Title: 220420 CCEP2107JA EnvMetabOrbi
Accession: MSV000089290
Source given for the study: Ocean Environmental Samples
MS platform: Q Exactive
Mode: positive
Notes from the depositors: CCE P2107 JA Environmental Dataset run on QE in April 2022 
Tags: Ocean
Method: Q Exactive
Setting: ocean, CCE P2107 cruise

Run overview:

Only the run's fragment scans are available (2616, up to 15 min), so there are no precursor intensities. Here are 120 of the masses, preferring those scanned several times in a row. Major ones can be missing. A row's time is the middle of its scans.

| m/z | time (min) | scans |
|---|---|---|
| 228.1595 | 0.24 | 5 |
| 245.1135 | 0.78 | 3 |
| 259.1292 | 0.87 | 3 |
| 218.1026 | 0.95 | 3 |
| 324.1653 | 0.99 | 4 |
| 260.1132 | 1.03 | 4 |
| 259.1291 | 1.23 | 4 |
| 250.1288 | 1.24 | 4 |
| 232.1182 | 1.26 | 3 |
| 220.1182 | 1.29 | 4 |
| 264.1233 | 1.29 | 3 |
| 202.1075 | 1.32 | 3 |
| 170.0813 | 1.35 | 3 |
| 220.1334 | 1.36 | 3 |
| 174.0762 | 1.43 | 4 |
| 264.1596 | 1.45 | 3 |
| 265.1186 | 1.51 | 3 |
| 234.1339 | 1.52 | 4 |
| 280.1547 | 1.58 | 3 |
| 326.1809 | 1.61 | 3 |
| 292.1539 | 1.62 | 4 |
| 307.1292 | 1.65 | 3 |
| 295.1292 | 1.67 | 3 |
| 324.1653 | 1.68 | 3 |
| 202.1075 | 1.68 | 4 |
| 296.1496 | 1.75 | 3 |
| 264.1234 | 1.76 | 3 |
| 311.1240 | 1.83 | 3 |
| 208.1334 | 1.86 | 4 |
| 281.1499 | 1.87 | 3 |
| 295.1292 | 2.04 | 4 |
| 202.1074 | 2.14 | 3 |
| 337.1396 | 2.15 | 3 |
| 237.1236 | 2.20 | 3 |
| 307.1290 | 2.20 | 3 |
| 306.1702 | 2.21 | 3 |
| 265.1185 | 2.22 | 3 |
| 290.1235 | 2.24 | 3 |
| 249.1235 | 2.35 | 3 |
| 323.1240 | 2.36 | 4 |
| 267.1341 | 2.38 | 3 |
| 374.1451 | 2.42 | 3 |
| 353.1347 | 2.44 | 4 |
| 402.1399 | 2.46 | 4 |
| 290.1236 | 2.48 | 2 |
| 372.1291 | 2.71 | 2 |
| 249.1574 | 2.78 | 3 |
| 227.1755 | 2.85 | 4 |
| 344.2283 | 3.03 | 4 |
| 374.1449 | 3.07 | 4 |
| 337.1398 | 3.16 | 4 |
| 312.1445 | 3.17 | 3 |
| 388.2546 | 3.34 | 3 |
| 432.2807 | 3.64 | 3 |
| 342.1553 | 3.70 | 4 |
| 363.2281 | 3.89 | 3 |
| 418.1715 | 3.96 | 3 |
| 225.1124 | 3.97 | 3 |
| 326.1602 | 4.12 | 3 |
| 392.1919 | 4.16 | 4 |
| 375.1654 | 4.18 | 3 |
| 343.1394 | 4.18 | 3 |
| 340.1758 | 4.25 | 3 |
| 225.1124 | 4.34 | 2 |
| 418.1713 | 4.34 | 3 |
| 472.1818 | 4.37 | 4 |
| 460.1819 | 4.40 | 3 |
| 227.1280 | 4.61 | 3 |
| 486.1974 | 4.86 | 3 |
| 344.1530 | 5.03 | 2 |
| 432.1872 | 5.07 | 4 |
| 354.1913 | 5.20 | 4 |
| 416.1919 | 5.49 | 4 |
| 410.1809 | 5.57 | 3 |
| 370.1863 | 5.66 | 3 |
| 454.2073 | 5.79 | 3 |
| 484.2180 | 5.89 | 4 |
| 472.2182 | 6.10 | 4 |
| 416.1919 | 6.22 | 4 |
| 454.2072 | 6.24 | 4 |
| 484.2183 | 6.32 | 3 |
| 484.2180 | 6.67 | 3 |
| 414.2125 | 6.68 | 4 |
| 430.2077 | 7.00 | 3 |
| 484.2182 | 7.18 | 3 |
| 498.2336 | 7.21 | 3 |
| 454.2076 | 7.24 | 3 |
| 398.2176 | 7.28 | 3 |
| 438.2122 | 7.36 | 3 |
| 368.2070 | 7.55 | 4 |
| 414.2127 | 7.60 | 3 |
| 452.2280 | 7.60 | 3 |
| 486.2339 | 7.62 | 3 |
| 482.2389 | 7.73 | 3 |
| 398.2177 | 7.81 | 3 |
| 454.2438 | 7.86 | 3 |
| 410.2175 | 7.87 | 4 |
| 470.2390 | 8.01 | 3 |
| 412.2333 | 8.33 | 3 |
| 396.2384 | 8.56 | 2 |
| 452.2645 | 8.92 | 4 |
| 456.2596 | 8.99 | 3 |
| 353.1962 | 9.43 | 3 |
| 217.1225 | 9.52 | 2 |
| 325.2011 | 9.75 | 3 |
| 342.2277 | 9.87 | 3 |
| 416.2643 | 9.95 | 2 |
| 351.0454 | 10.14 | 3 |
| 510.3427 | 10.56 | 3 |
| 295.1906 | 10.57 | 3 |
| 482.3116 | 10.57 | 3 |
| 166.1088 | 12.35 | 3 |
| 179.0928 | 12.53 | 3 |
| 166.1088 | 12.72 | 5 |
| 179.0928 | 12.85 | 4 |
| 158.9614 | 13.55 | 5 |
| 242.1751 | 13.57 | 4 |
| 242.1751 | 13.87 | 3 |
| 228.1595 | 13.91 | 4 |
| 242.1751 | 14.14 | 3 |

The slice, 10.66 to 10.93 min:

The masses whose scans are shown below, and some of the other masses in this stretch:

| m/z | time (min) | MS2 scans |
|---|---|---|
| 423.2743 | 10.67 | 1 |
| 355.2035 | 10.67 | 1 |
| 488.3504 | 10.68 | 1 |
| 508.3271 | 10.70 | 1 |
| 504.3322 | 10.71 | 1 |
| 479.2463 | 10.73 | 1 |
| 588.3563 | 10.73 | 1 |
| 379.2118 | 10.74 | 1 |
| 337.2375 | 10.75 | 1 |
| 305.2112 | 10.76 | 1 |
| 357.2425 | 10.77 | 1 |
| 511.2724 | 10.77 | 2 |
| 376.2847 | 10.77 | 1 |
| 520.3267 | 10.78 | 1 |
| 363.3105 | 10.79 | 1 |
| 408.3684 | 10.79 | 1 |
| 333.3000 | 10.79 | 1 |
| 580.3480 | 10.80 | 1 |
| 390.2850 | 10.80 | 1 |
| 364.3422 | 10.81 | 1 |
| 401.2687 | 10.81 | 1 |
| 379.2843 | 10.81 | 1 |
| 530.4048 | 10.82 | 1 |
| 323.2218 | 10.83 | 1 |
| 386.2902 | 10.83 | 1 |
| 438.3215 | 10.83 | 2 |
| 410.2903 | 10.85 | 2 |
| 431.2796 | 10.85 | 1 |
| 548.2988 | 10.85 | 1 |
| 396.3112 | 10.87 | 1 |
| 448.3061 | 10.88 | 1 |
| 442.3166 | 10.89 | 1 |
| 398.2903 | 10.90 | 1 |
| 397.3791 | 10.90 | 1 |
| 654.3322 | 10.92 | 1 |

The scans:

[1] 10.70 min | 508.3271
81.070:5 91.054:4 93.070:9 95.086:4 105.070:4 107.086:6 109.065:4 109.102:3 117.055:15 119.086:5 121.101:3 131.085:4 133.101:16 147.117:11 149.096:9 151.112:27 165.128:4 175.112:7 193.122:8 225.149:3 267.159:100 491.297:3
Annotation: Composition C28H46NO7+; not identified further. Estimated probability 1.00.
Fragment ions: 267.159 = C15H23O4+; 193.122 = C12H17O2+; 175.112 = C12H15O+; 151.112 = C10H15O+; 149.096 = C10H13O+; 147.117 = C11H15+; 131.085 = C10H11+; 119.086 = C9H11+; 117.055 = C5H9O3+; 107.086 = C8H11+; 105.070 = C8H9+; 93.070 = C7H9+; 81.070 = C6H9+

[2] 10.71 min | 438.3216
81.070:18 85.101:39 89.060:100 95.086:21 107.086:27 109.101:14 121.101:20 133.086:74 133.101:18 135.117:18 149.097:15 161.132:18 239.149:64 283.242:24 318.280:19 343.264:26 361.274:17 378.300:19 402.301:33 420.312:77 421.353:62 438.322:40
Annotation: Composition C25H44NO5+; not identified further. Estimated probability 0.97.
Fragment ions: 438.322 = C25H44NO5+ (precursor); 420.312 = C25H42NO4+ (loss of H2O); 402.301 = C25H40NO3+ (loss of 2 H2O); 378.300 = C23H40NO3+ (loss of C2H4O2); 361.274 = C23H37O3+ (loss of C2H7NO2); 343.264 = C23H35O2+; 318.280 = C21H36NO+ (loss of C4H8O4); 161.132 = C12H17+; 149.097 = C10H13O+; 135.117 = C10H15+; 121.101 = C9H13+; 109.101 = C8H13+; 107.086 = C8H11+; 95.086 = C7H11+; 85.101 = C6H13+; 81.070 = C6H9+

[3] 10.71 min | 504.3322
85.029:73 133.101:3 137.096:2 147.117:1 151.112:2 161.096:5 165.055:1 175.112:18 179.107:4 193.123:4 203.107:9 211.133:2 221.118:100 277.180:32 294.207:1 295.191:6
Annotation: Composition C29H46NO6+; not identified further. Estimated probability 0.93.
Fragment ions: 295.191 = C17H27O4+; 277.180 = C17H25O3+; 221.118 = C13H17O3+; 203.107 = C13H15O2+; 193.123 = C12H17O2+; 175.112 = C12H15O+; 161.096 = C11H13O+; 85.029 = C4H5O2+

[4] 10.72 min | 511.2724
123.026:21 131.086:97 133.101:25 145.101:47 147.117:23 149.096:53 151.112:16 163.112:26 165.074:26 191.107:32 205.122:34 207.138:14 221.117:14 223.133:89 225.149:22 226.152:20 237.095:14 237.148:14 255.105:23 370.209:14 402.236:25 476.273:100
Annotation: Low-mass fragments fit 163.112 C11H15O+, 151.112 C10H15O+, 149.096 C10H13O+, 147.117 C11H15+, 145.101 C11H13+, 131.086 C10H11+.

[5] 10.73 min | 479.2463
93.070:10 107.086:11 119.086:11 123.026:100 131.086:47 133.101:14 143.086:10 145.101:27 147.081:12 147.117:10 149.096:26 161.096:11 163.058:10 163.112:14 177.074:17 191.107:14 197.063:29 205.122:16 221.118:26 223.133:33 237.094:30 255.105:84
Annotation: Low-mass fragments fit 163.112 C11H15O+, 149.096 C10H13O+, 147.117 C11H15+, 145.101 C11H13+, 131.086 C10H11+, 119.086 C9H11+, 107.086 C8H11+, 93.070 C7H9+. Formula candidates: C26H39O6S+, score 0.34.

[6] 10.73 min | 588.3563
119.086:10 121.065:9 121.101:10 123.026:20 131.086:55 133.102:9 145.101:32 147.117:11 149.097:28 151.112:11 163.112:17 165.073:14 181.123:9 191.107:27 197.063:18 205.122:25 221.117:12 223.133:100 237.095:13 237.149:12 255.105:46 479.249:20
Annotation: Low-mass fragments fit 163.112 C11H15O+, 151.112 C10H15O+, 149.097 C10H13O+, 147.117 C11H15+, 145.101 C11H13+, 131.086 C10H11+, 121.101 C9H13+, 121.065 C8H9O+, 119.086 C9H11+. Formula candidates: C30H54NO8S+, score 0.18.

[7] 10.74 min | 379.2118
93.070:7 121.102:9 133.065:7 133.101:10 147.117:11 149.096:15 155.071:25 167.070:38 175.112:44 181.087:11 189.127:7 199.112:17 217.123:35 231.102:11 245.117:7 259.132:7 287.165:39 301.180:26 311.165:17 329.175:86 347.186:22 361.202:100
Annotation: Composition C21H31O6+; not identified further. Estimated probability 1.00.
Fragment ions: 361.202 = C21H29O5+ (loss of H2O); 347.186 = C20H27O5+ (loss of CH4O); 329.175 = C20H25O4+; 311.165 = C20H23O3+; 301.180 = C19H25O3+ (loss of C2H6O3); 287.165 = C18H23O3+ (loss of C3H8O3); 245.117 = C15H17O3+ (loss of C6H14O3); 231.102 = C14H15O3+ (loss of C7H16O3); 217.123 = C14H17O2+ (loss of C7H14O4); 199.112 = C14H15O+ (loss of C7H16O5); 189.127 = C13H17O+ (loss of C8H14O5); 181.087 = C10H13O3+ (loss of C11H18O3); 175.112 = C12H15O+; 167.070 = C9H11O3+; 155.071 = C8H11O3+; 149.096 = C10H13O+; 147.117 = C11H15+; 133.065 = C9H9O+; 121.102 = C9H13+; 93.070 = C7H9+

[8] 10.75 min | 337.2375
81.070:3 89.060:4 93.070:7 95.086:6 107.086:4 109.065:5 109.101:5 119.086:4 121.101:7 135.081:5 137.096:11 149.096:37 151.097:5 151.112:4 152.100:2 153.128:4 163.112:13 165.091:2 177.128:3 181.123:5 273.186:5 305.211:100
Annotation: Composition C20H33O4+; not identified further. Estimated probability 1.00.
Fragment ions: 305.211 = C19H29O3+ (loss of CH4O); 273.186 = C18H25O2+; 181.123 = C11H17O2+ (loss of C9H16O2); 163.112 = C11H15O+ (loss of C9H18O3); 151.112 = C10H15O+ (loss of C10H18O3); 151.097 = C6H15O4+ (loss of C14H18); 149.096 = C10H13O+ (loss of C10H20O3); 137.096 = C9H13O+; 135.081 = C9H11O+; 121.101 = C9H13+; 119.086 = C9H11+; 109.101 = C8H13+; 109.065 = C7H9O+; 95.086 = C7H11+; 93.070 = C7H9+

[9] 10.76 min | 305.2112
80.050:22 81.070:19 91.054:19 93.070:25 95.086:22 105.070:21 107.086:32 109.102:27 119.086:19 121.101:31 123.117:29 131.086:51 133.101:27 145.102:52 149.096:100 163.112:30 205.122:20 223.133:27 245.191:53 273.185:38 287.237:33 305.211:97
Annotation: Composition C19H29O3+; not identified further. Estimated probability 1.00.
Fragment ions: 305.211 = C19H29O3+ (precursor); 273.185 = C18H25O2+ (loss of CH4O); 245.191 = C17H25O+ (loss of C2H4O2); 223.133 = C13H19O3+ (loss of C6H10); 205.122 = C13H17O2+ (loss of C6H12O); 163.112 = C11H15O+ (loss of C8H14O2); 149.096 = C10H13O+ (loss of C9H16O2); 145.102 = C11H13+ (loss of C8H16O3); 131.086 = C10H11+ (loss of C9H18O3); 123.117 = C9H15+ (loss of C10H14O3); 121.101 = C9H13+ (loss of C10H16O3); 119.086 = C9H11+ (loss of C10H18O3); 109.102 = C8H13+ (loss of C11H16O3); 107.086 = C8H11+ (loss of C11H18O3); 105.070 = C8H9+; 95.086 = C7H11+; 93.070 = C7H9+; 91.054 = C7H7+; 81.070 = C6H9+

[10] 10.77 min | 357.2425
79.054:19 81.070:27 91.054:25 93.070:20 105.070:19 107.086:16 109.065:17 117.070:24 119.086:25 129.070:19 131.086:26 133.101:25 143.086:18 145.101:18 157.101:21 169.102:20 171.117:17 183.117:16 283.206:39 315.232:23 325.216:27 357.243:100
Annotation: Composition C23H33O3+; not identified further. Estimated probability 1.00.
Fragment ions: 357.243 = C23H33O3+ (precursor); 325.216 = C22H29O2+ (loss of CH4O); 315.232 = C21H31O2+ (loss of C2H2O); 283.206 = C20H27O+ (loss of C3H6O2); 183.117 = C14H15+ (loss of C9H18O3); 171.117 = C13H15+ (loss of C10H18O3); 169.102 = C13H13+ (loss of C10H20O3); 157.101 = C12H13+; 145.101 = C11H13+; 143.086 = C11H11+; 131.086 = C10H11+; 129.070 = C10H9+; 119.086 = C9H11+; 117.070 = C9H9+; 109.065 = C7H9O+; 107.086 = C8H11+; 105.070 = C8H9+; 93.070 = C7H9+; 91.054 = C7H7+; 81.070 = C6H9+; 79.054 = C6H7+

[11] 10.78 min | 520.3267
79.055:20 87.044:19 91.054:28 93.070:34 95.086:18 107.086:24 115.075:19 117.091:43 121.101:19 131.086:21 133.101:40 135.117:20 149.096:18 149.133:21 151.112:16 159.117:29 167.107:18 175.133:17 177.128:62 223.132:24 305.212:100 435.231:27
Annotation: Composition C29H46NO7+; not identified further. Estimated probability 0.92.
Fragment ions: 305.212 = C19H29O3+; 223.132 = C13H19O3+; 177.128 = C12H17O+; 175.133 = C9H19O3+; 167.107 = C10H15O2+; 159.117 = C12H15+; 151.112 = C10H15O+; 149.133 = C11H17+; 149.096 = C10H13O+; 135.117 = C10H15+; 131.086 = C10H11+; 121.101 = C9H13+; 117.091 = C6H13O2+; 115.075 = C6H11O2+; 107.086 = C8H11+; 95.086 = C7H11+; 93.070 = C7H9+; 91.054 = C7H7+; 87.044 = C4H7O2+; 79.055 = C6H7+

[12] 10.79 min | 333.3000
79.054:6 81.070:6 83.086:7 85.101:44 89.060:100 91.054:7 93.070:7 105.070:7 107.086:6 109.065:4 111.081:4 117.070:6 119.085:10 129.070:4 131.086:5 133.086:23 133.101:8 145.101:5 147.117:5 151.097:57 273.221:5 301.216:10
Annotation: Ion C19H41O4+, likely [M+H]+ of C19H40O4; structure open. Estimated probability 0.96. Class: Organooxygen compounds.
Chance of each structure for C19H40O4 [M+H]+: 2-[2-(2-tridecoxyethoxy)ethoxy]ethanol, CCCCCCCCCCCCCOCCOCCOCCO, p=0.51; none of these, p=0.49
Fragment ions: 151.097 = C6H15O4+ (loss of C13H26); 147.117 = C11H15+; 119.085 = C9H11+; 111.081 = C7H11O+; 109.065 = C7H9O+; 107.086 = C8H11+; 105.070 = C8H9+; 93.070 = C7H9+; 91.054 = C7H7+; 85.101 = C6H13+; 83.086 = C6H11+; 81.070 = C6H9+; 79.054 = C6H7+

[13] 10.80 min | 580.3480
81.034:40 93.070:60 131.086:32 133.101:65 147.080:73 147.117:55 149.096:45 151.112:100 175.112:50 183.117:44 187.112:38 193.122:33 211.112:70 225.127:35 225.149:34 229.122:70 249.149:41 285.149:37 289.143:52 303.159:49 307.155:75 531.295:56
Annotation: Ion C31H50NO9+, likely [M+NH4]+ of C31H46O9; structure open. Estimated probability 0.83.
Fragment ions: 531.295 = C30H43O8+; 307.155 = C17H23O5+; 303.159 = C18H23O4+; 289.143 = C17H21O4+; 285.149 = C18H21O3+; 249.149 = C15H21O3+; 229.122 = C15H17O2+; 225.149 = C13H21O3+; 225.127 = C16H17O+; 211.112 = C15H15O+; 193.122 = C12H17O2+; 187.112 = C13H15O+; 183.117 = C14H15+; 175.112 = C12H15O+; 151.112 = C10H15O+; 149.096 = C10H13O+; 147.117 = C11H15+; 147.080 = C10H11O+; 131.086 = C10H11+; 93.070 = C7H9+; 81.034 = C5H5O+

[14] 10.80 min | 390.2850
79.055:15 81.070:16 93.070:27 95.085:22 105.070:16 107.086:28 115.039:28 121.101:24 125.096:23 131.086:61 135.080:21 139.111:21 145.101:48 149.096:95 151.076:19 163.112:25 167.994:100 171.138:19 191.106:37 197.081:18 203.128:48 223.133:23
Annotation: Ion C20H40NO6+, likely [M+NH4]+ of C20H36O6; structure open. This scan alone may not settle the call. Estimated probability 0.83.
Fragment ions: 203.128 = C10H19O4+ (loss of C10H21NO2); 197.081 = C10H13O4+; 191.106 = C12H15O2+; 171.138 = C10H19O2+; 163.112 = C11H15O+; 151.076 = C9H11O2+; 149.096 = C10H13O+; 145.101 = C11H13+; 139.111 = C9H15O+; 135.080 = C9H11O+; 131.086 = C10H11+; 125.096 = C8H13O+; 121.101 = C9H13+; 115.039 = C5H7O3+; 107.086 = C8H11+; 105.070 = C8H9+; 95.085 = C7H11+; 93.070 = C7H9+; 81.070 = C6H9+; 79.055 = C6H7+

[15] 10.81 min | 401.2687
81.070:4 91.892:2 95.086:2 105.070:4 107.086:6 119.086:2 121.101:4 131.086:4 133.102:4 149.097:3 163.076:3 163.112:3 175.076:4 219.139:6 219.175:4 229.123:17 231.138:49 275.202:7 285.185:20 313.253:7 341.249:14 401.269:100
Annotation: Ion C25H37O4+, likely [M+H]+ of C25H36O4; structure open. Estimated probability 0.77.
Fragment ions: 401.269 = C25H37O4+ (precursor); 341.249 = C23H33O2+ (loss of C2H4O2); 313.253 = C22H33O+ (loss of C3H4O3); 285.185 = C19H25O2+ (loss of C6H12O2); 231.138 = C15H19O2+ (loss of C10H18O2); 229.123 = C15H17O2+ (loss of C10H20O2); 219.175 = C15H23O+ (loss of C10H14O3); 219.139 = C14H19O2+ (loss of C11H18O2); 175.076 = C11H11O2+; 163.112 = C11H15O+; 163.076 = C10H11O2+; 149.097 = C10H13O+; 131.086 = C10H11+; 121.101 = C9H13+; 119.086 = C9H11+; 107.086 = C8H11+; 105.070 = C8H9+; 95.086 = C7H11+; 81.070 = C6H9+

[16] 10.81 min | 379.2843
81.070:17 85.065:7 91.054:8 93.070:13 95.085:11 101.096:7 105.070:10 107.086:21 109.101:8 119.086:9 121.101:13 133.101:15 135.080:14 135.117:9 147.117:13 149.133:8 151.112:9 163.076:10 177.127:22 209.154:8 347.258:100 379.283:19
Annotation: Ion C23H39O4+, likely [M+H]+ of C23H38O4; structure open. Estimated probability 0.83.
Fragment ions: 379.283 = C23H39O4+ (precursor); 347.258 = C22H35O3+ (loss of CH4O); 209.154 = C13H21O2+ (loss of C10H18O2); 177.127 = C12H17O+; 163.076 = C10H11O2+; 151.112 = C10H15O+; 149.133 = C11H17+; 147.117 = C11H15+; 135.117 = C10H15+; 135.080 = C9H11O+; 121.101 = C9H13+; 119.086 = C9H11+; 109.101 = C8H13+; 107.086 = C8H11+; 105.070 = C8H9+; 101.096 = C6H13O+; 95.085 = C7H11+; 93.070 = C7H9+; 91.054 = C7H7+; 85.065 = C5H9O+; 81.070 = C6H9+

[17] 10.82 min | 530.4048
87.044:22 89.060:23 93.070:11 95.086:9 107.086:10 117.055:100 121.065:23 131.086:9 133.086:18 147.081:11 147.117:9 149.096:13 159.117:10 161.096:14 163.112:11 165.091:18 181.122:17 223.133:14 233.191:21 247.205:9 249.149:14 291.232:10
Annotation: Ion C29H56NO7+, likely [M+NH4]+ of C29H52O7; structure open. Estimated probability 0.87.
Fragment ions: 291.232 = C19H31O2+; 249.149 = C15H21O3+; 247.205 = C17H27O+; 233.191 = C16H25O+; 223.133 = C13H19O3+; 181.122 = C11H17O2+; 165.091 = C10H13O2+; 163.112 = C11H15O+; 161.096 = C11H13O+; 159.117 = C12H15+; 149.096 = C10H13O+; 147.117 = C11H15+; 147.081 = C10H11O+; 131.086 = C10H11+; 121.065 = C8H9O+; 117.055 = C5H9O3+; 107.086 = C8H11+; 95.086 = C7H11+; 93.070 = C7H9+; 87.044 = C4H7O2+

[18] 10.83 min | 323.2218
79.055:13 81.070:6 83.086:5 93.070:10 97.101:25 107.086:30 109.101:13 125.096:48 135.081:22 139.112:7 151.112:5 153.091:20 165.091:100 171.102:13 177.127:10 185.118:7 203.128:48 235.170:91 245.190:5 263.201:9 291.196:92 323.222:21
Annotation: Ion C19H31O4+, likely [M+H]+ of C19H30O4; structure open. Estimated probability 0.88.
Fragment ions: 323.222 = C19H31O4+ (precursor); 291.196 = C18H27O3+ (loss of CH4O); 263.201 = C17H27O2+ (loss of C2H4O2); 245.190 = C17H25O+ (loss of C2H6O3); 235.170 = C15H23O2+ (loss of C4H8O2); 203.128 = C10H19O4+ (loss of C9H12); 185.118 = C10H17O3+ (loss of C9H14O); 177.127 = C12H17O+ (loss of C7H14O3); 171.102 = C9H15O3+ (loss of C10H16O); 165.091 = C10H13O2+ (loss of C9H18O2); 153.091 = C9H13O2+ (loss of C10H18O2); 151.112 = C10H15O+ (loss of C9H16O3); 139.112 = C9H15O+ (loss of C10H16O3); 135.081 = C9H11O+ (loss of C10H20O3); 125.096 = C8H13O+ (loss of C11H18O3); 109.101 = C8H13+; 107.086 = C8H11+; 97.101 = C7H13+; 93.070 = C7H9+; 83.086 = C6H11+; 81.070 = C6H9+; 79.055 = C6H7+

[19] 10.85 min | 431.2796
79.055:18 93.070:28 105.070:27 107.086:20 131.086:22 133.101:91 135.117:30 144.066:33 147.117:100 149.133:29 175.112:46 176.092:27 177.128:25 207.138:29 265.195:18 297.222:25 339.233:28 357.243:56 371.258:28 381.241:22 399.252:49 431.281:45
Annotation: Composition C26H39O5+; not identified further. Estimated probability 0.96.
Fragment ions: 431.281 = C26H39O5+ (precursor); 399.252 = C25H35O4+ (loss of CH4O); 371.258 = C24H35O3+ (loss of C2H4O2); 357.243 = C23H33O3+ (loss of C3H6O2); 339.233 = C23H31O2+ (loss of C3H8O3); 297.222 = C21H29O+ (loss of C5H10O4); 265.195 = C20H25+ (loss of C6H14O5); 207.138 = C13H19O2+; 177.128 = C12H17O+; 175.112 = C12H15O+; 149.133 = C11H17+; 147.117 = C11H15+; 135.117 = C10H15+; 131.086 = C10H11+; 107.086 = C8H11+; 105.070 = C8H9+; 93.070 = C7H9+; 79.055 = C6H7+

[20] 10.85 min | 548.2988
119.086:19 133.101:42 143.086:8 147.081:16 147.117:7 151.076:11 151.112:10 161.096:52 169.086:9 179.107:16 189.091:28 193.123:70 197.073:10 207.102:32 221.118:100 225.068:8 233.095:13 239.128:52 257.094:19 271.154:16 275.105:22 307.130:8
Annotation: Formula candidates: C26H47NO9P+, score 0.72. Assuming C26H47NO9P+: peaks explained: 275.105 C12H20O5P+, 271.154 C14H23O5+, 257.094 C12H18O4P+, 239.128 C13H19O4+, 233.095 C10H18O4P+, 225.068 C11H14O3P+, 221.118 C13H17O3+, 207.102 C12H15O3+, 193.123 C12H17O2+, 189.091 C12H13O2+, 179.107 C11H15O2+, 169.086 C9H13O3+, 161.096 C11H13O+, 151.112 C10H15O+, 151.076 C9H11O2+, 147.117 C11H15+, 147.081 C10H11O+, 143.086 C11H11+, 119.086 C9H11+.

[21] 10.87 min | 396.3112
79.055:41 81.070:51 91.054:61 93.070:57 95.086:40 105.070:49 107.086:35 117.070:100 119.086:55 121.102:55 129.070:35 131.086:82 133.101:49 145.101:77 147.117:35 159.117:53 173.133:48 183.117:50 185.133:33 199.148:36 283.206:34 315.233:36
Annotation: Comes out with scan 16, and together they fit one molecule, C23H38O4, as [M+H]+ there and [M+NH4]+ here. So this ion is probably C23H42NO4+.
Fragment ions: 315.233 = C21H31O2+; 283.206 = C20H27O+; 199.148 = C15H19+; 185.133 = C14H17+; 183.117 = C14H15+; 173.133 = C13H17+; 159.117 = C12H15+; 147.117 = C11H15+; 145.101 = C11H13+; 131.086 = C10H11+; 129.070 = C10H9+; 121.102 = C9H13+; 119.086 = C9H11+; 117.070 = C9H9+; 107.086 = C8H11+; 105.070 = C8H9+; 95.086 = C7H11+; 93.070 = C7H9+; 91.054 = C7H7+; 81.070 = C6H9+; 79.055 = C6H7+

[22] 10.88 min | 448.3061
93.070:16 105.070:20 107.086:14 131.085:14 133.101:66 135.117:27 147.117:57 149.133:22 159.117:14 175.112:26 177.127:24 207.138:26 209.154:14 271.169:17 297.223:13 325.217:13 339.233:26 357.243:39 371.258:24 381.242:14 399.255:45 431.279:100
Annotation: Composition C26H42NO5+; not identified further. Estimated probability 0.99.
Fragment ions: 431.279 = C26H39O5+ (loss of NH3); 381.242 = C25H33O3+; 371.258 = C24H35O3+ (loss of C2H7NO2); 357.243 = C23H33O3+ (loss of C3H9NO2); 271.169 = C18H23O2+ (loss of C8H19NO3); 209.154 = C13H21O2+; 207.138 = C13H19O2+; 177.127 = C12H17O+; 175.112 = C12H15O+; 159.117 = C12H15+; 149.133 = C11H17+; 147.117 = C11H15+; 135.117 = C10H15+; 131.085 = C10H11+; 107.086 = C8H11+; 105.070 = C8H9+; 93.070 = C7H9+

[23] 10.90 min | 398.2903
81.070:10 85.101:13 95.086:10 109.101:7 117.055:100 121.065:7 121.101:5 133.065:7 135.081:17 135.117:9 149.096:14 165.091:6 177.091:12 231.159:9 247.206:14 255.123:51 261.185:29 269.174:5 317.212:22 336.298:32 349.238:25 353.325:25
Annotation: Ion C22H40NO5+, likely [M+NH4]+ of C22H36O5; structure open. Estimated probability 0.92.
Fragment ions: 349.238 = C21H33O4+; 317.212 = C20H29O3+; 269.174 = C15H25O4+ (loss of C7H15NO); 255.123 = C13H19O5+ (loss of C9H21N); 247.206 = C17H27O+ (loss of C5H13NO4); 231.159 = C12H23O4+ (loss of C10H17NO); 177.091 = C11H13O2+; 165.091 = C10H13O2+; 149.096 = C10H13O+; 135.117 = C10H15+; 135.081 = C9H11O+; 133.065 = C9H9O+; 121.101 = C9H13+; 121.065 = C8H9O+; 117.055 = C5H9O3+; 109.101 = C8H13+; 95.086 = C7H11+; 85.101 = C6H13+; 81.070 = C6H9+

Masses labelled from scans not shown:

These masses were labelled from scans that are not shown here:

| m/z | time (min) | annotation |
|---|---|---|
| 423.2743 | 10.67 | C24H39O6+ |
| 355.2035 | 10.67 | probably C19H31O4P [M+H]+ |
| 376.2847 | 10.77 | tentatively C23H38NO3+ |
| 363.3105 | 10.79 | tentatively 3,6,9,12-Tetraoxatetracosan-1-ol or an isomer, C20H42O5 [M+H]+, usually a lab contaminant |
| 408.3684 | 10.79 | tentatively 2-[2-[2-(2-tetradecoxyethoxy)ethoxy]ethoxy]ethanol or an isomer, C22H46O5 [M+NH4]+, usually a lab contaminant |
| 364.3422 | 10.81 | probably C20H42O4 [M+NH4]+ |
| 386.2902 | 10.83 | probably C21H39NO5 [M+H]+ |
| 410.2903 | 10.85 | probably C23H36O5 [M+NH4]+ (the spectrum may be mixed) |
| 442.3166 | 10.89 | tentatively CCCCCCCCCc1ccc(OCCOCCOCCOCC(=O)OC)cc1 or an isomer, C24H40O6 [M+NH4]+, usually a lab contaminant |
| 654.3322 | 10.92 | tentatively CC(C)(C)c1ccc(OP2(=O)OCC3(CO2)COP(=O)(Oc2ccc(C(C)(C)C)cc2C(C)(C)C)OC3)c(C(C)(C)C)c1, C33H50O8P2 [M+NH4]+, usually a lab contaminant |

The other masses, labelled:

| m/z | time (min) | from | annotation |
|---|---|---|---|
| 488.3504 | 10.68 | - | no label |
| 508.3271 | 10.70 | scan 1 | C28H46NO7+ |
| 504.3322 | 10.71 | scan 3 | C29H46NO6+ |
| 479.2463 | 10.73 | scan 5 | no label |
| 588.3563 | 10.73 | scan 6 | no label |
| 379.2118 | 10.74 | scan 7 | C21H31O6+ |
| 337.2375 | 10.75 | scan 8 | C20H33O4+ |
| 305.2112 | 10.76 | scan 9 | C19H29O3+ |
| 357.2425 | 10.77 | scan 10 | C23H33O3+ |
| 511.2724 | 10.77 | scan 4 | no label |
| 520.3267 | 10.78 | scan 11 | C29H46NO7+ |
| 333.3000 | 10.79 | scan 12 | probably C19H40O4 [M+H]+ |
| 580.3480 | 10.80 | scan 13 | probably C31H46O9 [M+NH4]+ |
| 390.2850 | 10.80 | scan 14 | probably C20H36O6 [M+NH4]+ |
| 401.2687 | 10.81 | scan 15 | probably C25H36O4 [M+H]+ |
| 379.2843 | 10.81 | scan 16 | probably C23H38O4 [M+H]+ |
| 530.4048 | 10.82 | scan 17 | probably C29H52O7 [M+NH4]+ |
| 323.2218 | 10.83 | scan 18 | probably C19H30O4 [M+H]+ |
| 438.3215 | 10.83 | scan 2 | C25H44NO5+ |
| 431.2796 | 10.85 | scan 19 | C26H39O5+ |
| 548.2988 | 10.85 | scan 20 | no label |
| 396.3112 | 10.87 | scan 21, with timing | probably [M+NH4]+ of the molecule that gives 379.2843 (C23H38O4) |
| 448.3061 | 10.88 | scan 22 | C26H42NO5+ |
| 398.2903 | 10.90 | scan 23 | probably C22H36O5 [M+NH4]+ |
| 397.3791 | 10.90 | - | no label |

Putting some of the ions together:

- At 10.81 min, 2 masses probably come from one molecule, C23H38O4: 379.2843 [M+H]+ and 396.3112 [M+NH4]+.